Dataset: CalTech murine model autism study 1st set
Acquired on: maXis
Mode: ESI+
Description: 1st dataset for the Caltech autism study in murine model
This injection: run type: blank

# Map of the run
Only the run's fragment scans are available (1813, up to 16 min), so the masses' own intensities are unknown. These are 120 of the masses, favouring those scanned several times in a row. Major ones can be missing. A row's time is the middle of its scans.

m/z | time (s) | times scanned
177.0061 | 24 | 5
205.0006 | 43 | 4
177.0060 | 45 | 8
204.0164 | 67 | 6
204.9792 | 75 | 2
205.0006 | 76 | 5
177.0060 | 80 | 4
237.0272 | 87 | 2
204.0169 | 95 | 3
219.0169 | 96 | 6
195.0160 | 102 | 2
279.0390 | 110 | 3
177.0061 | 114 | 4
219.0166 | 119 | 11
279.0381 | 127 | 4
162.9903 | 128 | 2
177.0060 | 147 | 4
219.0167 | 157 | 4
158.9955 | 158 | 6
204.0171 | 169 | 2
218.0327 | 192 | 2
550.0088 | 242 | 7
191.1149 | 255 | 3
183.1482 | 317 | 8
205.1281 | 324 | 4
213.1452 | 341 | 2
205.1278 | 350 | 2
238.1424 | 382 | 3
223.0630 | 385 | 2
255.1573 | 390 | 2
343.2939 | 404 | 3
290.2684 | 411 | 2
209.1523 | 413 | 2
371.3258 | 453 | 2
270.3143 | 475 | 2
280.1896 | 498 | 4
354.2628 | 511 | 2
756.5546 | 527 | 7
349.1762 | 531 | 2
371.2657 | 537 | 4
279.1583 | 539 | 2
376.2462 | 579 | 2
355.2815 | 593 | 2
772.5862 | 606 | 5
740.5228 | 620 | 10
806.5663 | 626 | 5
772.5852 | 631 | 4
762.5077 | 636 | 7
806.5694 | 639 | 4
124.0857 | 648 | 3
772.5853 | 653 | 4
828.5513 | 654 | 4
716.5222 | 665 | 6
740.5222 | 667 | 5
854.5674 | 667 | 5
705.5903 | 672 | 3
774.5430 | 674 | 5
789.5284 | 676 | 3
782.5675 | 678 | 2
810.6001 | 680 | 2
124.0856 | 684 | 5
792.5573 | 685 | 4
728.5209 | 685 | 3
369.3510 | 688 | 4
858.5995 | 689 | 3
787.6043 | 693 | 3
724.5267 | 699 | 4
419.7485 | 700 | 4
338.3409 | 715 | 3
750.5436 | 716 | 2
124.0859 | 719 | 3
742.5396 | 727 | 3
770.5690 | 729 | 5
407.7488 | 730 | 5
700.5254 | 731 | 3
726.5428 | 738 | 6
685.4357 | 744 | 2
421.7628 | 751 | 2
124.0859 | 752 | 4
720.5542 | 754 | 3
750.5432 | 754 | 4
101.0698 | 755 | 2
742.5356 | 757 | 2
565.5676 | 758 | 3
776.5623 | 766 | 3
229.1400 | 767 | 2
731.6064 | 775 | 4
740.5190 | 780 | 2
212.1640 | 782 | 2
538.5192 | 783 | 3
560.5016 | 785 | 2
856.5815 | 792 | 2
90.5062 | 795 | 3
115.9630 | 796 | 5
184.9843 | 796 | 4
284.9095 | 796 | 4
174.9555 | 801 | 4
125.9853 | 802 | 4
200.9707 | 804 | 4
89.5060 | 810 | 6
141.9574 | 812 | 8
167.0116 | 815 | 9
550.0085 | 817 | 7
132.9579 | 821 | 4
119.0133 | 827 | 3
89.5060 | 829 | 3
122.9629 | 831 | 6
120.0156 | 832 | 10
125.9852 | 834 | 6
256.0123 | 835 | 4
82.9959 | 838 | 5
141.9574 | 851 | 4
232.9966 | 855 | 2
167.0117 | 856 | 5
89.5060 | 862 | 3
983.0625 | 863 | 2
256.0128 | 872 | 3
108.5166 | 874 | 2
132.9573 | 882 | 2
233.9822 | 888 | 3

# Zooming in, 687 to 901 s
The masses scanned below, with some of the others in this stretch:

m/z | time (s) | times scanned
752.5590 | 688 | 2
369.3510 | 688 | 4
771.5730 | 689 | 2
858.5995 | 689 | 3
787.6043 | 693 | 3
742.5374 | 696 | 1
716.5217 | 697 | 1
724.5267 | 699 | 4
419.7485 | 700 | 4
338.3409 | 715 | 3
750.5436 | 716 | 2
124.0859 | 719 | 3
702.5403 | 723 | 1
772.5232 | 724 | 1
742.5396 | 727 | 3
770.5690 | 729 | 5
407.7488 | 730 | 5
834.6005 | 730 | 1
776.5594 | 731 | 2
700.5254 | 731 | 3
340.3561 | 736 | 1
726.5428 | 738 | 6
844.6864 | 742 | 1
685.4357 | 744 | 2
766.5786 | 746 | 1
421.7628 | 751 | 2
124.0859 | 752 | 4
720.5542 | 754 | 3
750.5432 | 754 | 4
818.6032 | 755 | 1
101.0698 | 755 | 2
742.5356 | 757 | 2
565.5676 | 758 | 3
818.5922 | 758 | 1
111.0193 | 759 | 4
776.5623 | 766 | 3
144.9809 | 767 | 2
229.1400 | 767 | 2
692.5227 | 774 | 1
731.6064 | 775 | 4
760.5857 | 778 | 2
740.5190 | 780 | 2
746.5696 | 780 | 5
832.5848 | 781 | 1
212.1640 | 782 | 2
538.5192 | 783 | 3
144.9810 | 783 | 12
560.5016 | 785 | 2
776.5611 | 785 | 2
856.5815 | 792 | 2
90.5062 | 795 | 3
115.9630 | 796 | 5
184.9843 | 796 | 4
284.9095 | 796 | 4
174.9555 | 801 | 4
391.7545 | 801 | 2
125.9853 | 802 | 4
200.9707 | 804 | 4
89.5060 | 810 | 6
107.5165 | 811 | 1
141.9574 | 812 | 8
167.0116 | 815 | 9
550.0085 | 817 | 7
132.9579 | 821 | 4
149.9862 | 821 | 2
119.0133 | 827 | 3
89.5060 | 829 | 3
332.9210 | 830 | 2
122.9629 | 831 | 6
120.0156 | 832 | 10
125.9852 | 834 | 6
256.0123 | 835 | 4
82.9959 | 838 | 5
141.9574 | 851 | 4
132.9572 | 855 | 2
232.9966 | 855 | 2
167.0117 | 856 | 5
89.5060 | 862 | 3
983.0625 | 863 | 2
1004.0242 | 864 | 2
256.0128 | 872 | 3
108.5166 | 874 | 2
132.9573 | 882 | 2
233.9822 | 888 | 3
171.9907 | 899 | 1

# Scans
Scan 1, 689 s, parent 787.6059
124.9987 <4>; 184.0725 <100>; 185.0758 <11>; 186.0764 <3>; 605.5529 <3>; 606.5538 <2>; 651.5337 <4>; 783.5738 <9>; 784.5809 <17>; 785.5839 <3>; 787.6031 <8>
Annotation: The ion is C44H85NO8P+. Class: Glycerophospholipids. What was isolated is the M+1 isotope of that ion.

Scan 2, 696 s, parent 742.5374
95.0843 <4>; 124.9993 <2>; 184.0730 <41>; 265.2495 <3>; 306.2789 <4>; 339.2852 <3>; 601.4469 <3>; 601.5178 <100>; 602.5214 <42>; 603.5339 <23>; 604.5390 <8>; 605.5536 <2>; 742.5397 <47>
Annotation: The ion is C41H77NO8P+. Class: Glycerophospholipids.
Peaks:
184.0730 = C5H15NO4P+
601.5178 = C39H69O4+
603.5339 = C39H71O4+
742.5397 = C41H77NO8P+ precursor

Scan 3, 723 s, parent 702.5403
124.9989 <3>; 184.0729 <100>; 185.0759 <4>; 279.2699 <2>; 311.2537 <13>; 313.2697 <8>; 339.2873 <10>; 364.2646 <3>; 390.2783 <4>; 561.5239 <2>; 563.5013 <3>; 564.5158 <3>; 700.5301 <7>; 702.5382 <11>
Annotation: The ion is C39H77NO7P+. Class: Glycerophospholipids.
Peaks:
184.0729 = C5H15NO4P+
339.2873 = C21H39O3+
390.2783 = C20H41NO4P+
702.5382 = C39H77NO7P+ precursor

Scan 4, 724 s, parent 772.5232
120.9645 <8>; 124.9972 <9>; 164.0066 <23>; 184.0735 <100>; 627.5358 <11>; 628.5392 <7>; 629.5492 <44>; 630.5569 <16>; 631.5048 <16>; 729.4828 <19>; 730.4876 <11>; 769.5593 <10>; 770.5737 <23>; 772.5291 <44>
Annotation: Tentative composition C45H75NO7P+. This scan alone may not settle the call.
Peaks:
184.0735 = C5H15NO4P+
629.5492 = C41H73O4+
630.5569 = C44H72NO+
729.4828 = C43H70O7P+ (C2H5N lost)
730.4876 = C43H71O7P+•
772.5291 = C45H75NO7P+ precursor

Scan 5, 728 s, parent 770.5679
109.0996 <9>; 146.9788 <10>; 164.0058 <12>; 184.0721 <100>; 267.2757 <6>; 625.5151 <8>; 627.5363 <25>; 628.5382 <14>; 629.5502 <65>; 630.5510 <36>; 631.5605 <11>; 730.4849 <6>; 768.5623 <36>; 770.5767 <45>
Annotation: The ion is C43H81NO8P+. Class: Glycerophospholipids.
Peaks:
109.0996 = C8H13+
184.0721 = C5H15NO4P+
627.5363 = C41H71O4+
628.5382 = C37H75NO4P+
629.5502 = C41H73O4+
631.5605 = C41H75O4+

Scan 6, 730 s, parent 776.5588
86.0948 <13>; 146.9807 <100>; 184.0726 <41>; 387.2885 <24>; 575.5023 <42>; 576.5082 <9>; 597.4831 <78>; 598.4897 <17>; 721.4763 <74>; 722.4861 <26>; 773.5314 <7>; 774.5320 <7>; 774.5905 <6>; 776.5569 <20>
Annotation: Tentative composition C45H79NO7P+.

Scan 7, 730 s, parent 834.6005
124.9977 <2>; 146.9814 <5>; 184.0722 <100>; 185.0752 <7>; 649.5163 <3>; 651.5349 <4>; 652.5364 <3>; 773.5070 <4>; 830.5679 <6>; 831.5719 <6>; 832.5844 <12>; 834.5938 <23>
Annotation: [M+H]+ of PC 40:6, C48H84NO8P.
Peaks:
184.0722 = C5H15NO4P+
834.5938 = C48H85NO8P+ precursor

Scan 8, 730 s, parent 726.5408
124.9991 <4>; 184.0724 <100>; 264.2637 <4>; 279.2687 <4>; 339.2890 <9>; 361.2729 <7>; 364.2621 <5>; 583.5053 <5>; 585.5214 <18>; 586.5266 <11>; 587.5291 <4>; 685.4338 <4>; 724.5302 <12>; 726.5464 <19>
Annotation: The ion is C41H77NO7P+. Class: Glycerophospholipids. This scan alone may not settle the call.
Peaks:
124.9991 = C2H6O4P+
184.0724 = C5H15NO4P+
339.2890 = C21H39O3+
361.2729 = C23H37O3+
583.5053 = C39H67O3+
585.5214 = C39H69O3+
586.5266 = C35H73NO3P+
726.5464 = C41H77NO7P+ precursor

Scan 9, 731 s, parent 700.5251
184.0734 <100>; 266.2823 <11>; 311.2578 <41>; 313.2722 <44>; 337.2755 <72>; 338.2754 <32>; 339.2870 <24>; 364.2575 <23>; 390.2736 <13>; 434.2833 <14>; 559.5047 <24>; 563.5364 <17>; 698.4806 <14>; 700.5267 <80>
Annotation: The ion is C39H75NO7P+. Class: Glycerophospholipids.
Peaks:
184.0734 = C5H15NO4P+
266.2823 = C18H36N+
311.2578 = C19H35O3+
313.2722 = C19H37O3+
337.2755 = C24H35N+•
339.2870 = C21H39O3+
364.2575 = C18H39NO4P+
390.2736 = C20H41NO4P+
559.5047 = C37H67O3+
563.5364 = C37H71O3+
700.5267 = C39H75NO7P+ precursor

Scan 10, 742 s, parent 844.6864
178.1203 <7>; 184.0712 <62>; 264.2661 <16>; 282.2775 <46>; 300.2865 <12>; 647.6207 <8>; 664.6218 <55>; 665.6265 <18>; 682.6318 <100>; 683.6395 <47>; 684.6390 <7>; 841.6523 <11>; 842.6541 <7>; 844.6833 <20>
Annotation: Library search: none. No formula scored well. Mass differences fit C6H10O5 to 682.6318, C6H12O6 to 664.6218.

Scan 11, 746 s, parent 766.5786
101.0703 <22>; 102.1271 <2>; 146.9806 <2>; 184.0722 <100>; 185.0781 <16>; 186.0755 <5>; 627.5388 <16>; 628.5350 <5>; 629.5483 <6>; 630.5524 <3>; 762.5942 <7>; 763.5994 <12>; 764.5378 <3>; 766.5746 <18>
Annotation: The ion is C44H81NO7P+. Class: Glycerophospholipids.
Peaks:
184.0722 = C5H15NO4P+
629.5483 = C41H73O4+
766.5746 = C44H81NO7P+ precursor

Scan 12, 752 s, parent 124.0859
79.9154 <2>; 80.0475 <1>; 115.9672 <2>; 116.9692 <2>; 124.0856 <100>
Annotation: The ion is C6H10N3+. This scan alone may not settle the call.

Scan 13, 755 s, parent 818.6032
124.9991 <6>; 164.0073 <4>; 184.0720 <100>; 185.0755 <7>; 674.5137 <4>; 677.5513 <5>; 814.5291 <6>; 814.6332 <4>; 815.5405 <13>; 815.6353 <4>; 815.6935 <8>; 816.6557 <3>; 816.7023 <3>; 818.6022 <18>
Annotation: Level 3: PC O-40:7 | C48H84NO7P | [M+H]+.
Peaks:
124.9991 = C2H6O4P+
184.0720 = C5H15NO4P+
677.5513 = C45H73O4+
818.6022 = C48H85NO7P+ precursor

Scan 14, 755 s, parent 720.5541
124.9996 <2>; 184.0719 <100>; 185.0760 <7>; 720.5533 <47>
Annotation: Fragments are those of a phosphatidylcholine. Mass fits PC 31:0, C39H78NO8P, as [M+H]+.
Peaks:
184.0719 = C5H15NO4P+
720.5533 = C39H79NO8P+ precursor

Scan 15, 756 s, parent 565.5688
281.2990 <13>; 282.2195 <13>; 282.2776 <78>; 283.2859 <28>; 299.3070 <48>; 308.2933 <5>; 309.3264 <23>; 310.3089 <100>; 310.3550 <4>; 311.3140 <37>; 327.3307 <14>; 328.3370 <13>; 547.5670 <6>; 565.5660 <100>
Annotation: Likely N-[2-(hexadecanoylamino)ethyl]octadecanamide, CCCCCCCCCCCCCCCCCC(=O)NCCNC(=O)CCCCCCCCCCCCCCC or a close isomer (C36H72N2O2, [M+H]+). Class: Fatty Acyls. This scan alone may not settle the call.
Peaks:
282.2776 = C18H36NO+
308.2933 = C20H38NO+
309.3264 = C20H41N2+
310.3089 = C20H40NO+
565.5660 = C36H73N2O2+ precursor

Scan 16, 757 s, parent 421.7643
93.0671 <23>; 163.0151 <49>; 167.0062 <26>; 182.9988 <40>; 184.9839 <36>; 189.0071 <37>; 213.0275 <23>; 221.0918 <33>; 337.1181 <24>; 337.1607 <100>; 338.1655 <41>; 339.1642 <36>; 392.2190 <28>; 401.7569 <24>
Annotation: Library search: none. No formula scored well. Mass differences fit HF to 401.7569.

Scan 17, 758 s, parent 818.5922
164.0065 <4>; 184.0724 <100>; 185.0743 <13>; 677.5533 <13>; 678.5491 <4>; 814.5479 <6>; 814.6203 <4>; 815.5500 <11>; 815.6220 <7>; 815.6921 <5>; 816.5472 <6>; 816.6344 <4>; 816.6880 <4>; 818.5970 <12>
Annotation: Ion C44H85NO10P+, likely [M+H]+ of C44H84NO10P; structure open. Class: Glycerophospholipids.
Peaks:
184.0724 = C5H15NO4P+
818.5970 = C44H85NO10P+ precursor

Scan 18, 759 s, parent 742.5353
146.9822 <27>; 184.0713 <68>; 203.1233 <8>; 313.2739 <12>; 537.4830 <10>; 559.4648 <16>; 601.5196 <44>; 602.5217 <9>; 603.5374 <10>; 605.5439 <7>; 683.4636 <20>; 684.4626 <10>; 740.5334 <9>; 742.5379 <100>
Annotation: Comes out with scan 14, and the two masses fit one molecule, C39H78NO8P, as [M+H]+ there and [M+Na]+ here. That would make the ion C39H78NNaO8P+.
Peaks:
146.9822 = C2H5NaO4P+
313.2739 = C19H37O3+
605.5439 = C37H74NaO4+
683.4636 = C36H69NaO8P+ (C3H9N lost)
742.5379 = C39H78NNaO8P+ precursor

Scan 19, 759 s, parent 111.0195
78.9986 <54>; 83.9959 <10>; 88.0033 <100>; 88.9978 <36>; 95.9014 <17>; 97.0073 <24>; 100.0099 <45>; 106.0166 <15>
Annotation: Tentative composition C2H8O3P+. This scan alone may not settle the call. Some main peaks are unassigned, so the spectrum may be mixed.

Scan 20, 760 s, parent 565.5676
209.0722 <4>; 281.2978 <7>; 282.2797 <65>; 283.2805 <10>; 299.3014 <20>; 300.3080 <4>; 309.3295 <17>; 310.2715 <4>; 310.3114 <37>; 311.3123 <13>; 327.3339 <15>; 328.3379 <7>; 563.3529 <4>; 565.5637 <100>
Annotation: Likely N-[2-(hexadecanoylamino)ethyl]octadecanamide, CCCCCCCCCCCCCCCCCC(=O)NCCNC(=O)CCCCCCCCCCCCCCC or a close isomer (C36H72N2O2, [M+H]+). Class: Fatty Acyls. This scan alone may not settle the call.
Peaks:
282.2797 = C18H36NO+
310.2715 = C19H36NO2+
310.3114 = C20H40NO+
327.3339 = C20H43N2O+
565.5637 = C36H73N2O2+ precursor

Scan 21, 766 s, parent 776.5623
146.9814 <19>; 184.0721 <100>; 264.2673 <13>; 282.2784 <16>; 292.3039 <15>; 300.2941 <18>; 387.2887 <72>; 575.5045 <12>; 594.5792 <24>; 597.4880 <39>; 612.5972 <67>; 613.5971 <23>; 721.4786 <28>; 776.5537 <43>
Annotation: Tentative composition C45H79NO7P+. Class: Glycerophospholipids. This scan alone may not settle the call.
Peaks:
184.0721 = C5H15NO4P+
264.2673 = C18H34N+
282.2784 = C18H36NO+
387.2887 = C25H39O3+
776.5537 = C45H79NO7P+ precursor

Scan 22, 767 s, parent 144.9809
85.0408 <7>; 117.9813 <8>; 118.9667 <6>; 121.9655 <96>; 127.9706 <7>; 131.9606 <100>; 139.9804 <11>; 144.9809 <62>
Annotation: Likely inorganic or metal-containing ion.

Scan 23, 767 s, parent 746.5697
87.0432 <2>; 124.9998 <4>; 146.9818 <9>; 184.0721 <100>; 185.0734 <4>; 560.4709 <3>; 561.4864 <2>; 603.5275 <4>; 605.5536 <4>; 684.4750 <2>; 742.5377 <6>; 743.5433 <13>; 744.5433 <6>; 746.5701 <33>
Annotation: Ion C41H81NO8P+, likely [M+H]+ of C41H80NO8P; structure open. Class: Glycerophospholipids.
Peaks:
124.9998 = C2H6O4P+
184.0721 = C5H15NO4P+
746.5701 = C41H81NO8P+ precursor

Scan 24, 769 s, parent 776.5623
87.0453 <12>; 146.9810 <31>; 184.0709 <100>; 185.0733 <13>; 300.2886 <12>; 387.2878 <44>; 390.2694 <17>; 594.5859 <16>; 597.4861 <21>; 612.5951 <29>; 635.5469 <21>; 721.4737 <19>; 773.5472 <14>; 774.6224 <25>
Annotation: Tentative composition C45H79NO7P+. Class: Glycerophospholipids. This scan alone may not settle the call.
Peaks:
300.2886 = C18H38NO2+
387.2878 = C25H39O3+
635.5469 = C40H76O3P+

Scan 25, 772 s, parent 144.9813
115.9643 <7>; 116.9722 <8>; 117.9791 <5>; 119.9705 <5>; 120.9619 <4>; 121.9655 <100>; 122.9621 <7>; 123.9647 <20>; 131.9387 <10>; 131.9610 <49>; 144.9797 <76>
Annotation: Likely inorganic or metal-containing ion.

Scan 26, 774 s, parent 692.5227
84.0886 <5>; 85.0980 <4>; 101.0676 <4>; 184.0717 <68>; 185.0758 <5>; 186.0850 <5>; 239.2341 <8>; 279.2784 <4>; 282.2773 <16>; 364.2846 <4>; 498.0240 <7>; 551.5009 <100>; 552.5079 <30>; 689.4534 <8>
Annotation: The ion is C37H75NO8P+. Class: Glycerophospholipids.
Peaks:
184.0717 = C5H15NO4P+
282.2773 = C18H36NO+
364.2846 = C22H38NO3+
551.5009 = C35H67O4+

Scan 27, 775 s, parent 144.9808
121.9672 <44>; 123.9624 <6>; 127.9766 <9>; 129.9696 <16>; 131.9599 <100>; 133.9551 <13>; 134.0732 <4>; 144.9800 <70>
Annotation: Likely inorganic or metal-containing ion.

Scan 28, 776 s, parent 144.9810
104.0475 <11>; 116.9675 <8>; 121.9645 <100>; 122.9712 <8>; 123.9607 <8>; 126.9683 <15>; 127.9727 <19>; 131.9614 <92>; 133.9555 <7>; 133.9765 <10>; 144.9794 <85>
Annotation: Likely inorganic or metal-containing ion.

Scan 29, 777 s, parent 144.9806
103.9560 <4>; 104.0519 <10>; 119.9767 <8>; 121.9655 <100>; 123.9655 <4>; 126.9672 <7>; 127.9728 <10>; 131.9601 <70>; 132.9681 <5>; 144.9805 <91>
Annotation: Likely inorganic or metal-containing ion.

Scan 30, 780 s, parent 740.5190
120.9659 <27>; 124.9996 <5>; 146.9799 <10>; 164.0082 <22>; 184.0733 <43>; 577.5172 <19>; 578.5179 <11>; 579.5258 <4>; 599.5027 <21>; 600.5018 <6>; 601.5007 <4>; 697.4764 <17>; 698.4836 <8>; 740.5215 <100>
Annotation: Tentative composition C39H76NNaO8P+. Class: Glycerophospholipids.
Peaks:
164.0082 = C2H8NNaO4P+
697.4764 = C37H71NaO8P+ (C2H5N lost)
740.5215 = C39H76NNaO8P+ precursor

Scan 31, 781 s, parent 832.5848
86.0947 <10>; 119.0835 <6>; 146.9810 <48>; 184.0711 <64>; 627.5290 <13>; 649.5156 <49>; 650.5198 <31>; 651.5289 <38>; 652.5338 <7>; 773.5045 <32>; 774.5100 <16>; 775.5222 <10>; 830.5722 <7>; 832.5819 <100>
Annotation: Tentative composition C46H84NNaO8P+. Class: Glycerophospholipids.
Peaks:
146.9810 = C2H5NaO4P+
773.5045 = C43H75NaO8P+ (C3H9N lost)
774.5100 = C43H76NaO8P+•
775.5222 = C43H77NaO8P+ (C3H7N lost)
832.5819 = C46H84NNaO8P+ precursor

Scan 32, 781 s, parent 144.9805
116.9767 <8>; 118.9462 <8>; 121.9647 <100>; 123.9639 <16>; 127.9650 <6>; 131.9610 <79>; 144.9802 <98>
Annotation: Tentative composition C2H7ClO3P+. This scan alone may not settle the call. Some main peaks are unassigned, so the spectrum may be mixed.

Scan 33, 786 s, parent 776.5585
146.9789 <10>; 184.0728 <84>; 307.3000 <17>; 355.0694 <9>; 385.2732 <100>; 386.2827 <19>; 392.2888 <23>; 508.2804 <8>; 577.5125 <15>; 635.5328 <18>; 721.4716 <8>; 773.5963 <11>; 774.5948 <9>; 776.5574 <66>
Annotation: The ion is C45H79NO7P+. Class: Glycerophospholipids.
Peaks:
184.0728 = C5H15NO4P+
307.3000 = C21H39O+
385.2732 = C25H37O3+
392.2888 = C20H43NO4P+
508.2804 = C27H43NO6P+
776.5574 = C45H79NO7P+ precursor

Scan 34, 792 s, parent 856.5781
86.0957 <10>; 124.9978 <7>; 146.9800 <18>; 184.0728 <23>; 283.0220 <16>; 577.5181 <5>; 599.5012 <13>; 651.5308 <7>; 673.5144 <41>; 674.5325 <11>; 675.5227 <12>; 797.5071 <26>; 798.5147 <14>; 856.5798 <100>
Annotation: Tentative composition C48H84NNaO8P+. Class: Glycerophospholipids.
Peaks:
86.0957 = C5H12N+
146.9800 = C2H5NaO4P+
797.5071 = C45H75NaO8P+ (C3H9N lost)
798.5147 = C45H76NaO8P+•
856.5798 = C48H84NNaO8P+ precursor

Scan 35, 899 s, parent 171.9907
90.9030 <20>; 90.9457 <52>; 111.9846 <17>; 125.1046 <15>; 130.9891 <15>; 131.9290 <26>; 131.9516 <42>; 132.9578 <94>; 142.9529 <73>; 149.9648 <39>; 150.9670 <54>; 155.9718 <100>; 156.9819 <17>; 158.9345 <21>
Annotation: Likely inorganic or metal-containing ion. This scan alone may not settle the call.

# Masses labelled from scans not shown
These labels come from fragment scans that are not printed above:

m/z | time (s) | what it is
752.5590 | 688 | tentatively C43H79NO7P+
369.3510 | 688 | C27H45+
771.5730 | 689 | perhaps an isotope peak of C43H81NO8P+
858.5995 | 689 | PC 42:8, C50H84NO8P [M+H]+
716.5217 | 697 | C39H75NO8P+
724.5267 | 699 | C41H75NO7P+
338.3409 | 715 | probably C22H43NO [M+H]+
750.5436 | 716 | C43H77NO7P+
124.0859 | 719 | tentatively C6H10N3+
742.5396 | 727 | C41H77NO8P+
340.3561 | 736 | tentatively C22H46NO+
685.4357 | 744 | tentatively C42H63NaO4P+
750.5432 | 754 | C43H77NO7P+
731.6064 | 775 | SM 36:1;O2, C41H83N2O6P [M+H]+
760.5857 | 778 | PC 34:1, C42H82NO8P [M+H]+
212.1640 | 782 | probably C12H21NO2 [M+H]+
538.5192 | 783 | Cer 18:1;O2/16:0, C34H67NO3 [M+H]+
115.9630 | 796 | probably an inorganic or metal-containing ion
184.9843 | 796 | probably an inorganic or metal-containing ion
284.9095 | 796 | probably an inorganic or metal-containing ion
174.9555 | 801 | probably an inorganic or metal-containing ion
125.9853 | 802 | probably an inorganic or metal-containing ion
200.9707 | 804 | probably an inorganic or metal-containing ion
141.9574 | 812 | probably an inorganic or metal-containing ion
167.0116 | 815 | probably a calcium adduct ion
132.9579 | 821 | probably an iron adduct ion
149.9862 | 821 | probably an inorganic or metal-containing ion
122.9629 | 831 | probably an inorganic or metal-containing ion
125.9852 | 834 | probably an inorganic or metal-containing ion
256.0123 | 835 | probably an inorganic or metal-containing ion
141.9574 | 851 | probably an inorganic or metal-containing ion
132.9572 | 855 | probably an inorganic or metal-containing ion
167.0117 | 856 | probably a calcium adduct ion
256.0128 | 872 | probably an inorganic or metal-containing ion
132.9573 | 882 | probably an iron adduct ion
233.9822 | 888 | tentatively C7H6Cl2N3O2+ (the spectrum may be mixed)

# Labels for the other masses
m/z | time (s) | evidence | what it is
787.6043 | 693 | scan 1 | perhaps an isotope peak of C44H85NO8P+
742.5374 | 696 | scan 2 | C41H77NO8P+
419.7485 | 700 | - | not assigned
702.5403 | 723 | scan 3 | C39H77NO7P+
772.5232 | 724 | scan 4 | tentatively C45H75NO7P+
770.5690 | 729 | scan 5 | C43H81NO8P+
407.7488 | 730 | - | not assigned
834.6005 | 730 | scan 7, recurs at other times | PC 40:6, C48H84NO8P [M+H]+ (perhaps background, or a peak's tail)
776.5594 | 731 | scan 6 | tentatively C45H79NO7P+
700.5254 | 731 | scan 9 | C39H75NO7P+
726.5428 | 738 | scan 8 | probably C41H77NO7P+
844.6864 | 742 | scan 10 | not assigned
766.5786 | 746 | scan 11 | C44H81NO7P+
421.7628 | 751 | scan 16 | not assigned
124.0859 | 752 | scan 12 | probably C6H10N3+
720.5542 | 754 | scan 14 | PC 31:0, C39H78NO8P [M+H]+
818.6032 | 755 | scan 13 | PC O-40:7, C48H84NO7P [M+H]+
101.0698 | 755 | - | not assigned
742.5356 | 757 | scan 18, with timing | probably [M+Na]+ of the molecule that gives 720.5542 (PC 31:0)
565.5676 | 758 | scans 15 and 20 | likely N-[2-(hexadecanoylamino)ethyl]octadecanamide or an isomer, C36H72N2O2 [M+H]+, usually a lab contaminant
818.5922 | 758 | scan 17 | probably C44H84NO10P [M+H]+
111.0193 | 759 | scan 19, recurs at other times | tentatively C2H8O3P+ (the spectrum may be mixed) (perhaps background, or a peak's tail)
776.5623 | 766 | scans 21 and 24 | tentatively C45H79NO7P+
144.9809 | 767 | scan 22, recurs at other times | probably an inorganic or metal-containing ion (perhaps background, or a peak's tail)
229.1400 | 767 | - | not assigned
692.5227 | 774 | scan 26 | C37H75NO8P+
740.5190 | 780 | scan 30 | tentatively C39H76NNaO8P+
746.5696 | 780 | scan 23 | probably C41H80NO8P [M+H]+
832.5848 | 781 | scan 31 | tentatively C46H84NNaO8P+
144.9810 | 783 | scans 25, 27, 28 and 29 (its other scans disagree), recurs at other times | probably an inorganic or metal-containing ion (perhaps background, or a peak's tail)
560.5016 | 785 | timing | probably [M+Na]+ of the molecule that gives 538.5192 (Cer 18:1;O2/16:0)
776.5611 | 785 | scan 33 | C45H79NO7P+
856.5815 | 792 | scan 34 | tentatively C48H84NNaO8P+
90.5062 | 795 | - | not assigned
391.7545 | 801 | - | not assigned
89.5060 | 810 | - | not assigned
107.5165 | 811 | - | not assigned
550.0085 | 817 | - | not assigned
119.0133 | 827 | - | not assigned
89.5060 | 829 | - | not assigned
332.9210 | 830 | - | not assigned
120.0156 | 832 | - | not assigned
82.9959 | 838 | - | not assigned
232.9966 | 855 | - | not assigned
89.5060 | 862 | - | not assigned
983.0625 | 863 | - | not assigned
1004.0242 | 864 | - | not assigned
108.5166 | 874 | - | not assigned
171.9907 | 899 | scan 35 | probably an inorganic or metal-containing ion

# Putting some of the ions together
- At 754 s, 2 masses probably come from one molecule, PC 31:0 (C39H78NO8P): 720.5542 [M+H]+ and 742.5356 [M+Na]+.
- At 783 s, 2 masses probably come from one molecule, Cer 18:1;O2/16:0 (C34H67NO3): 538.5192 [M+H]+ and 560.5016 [M+Na]+.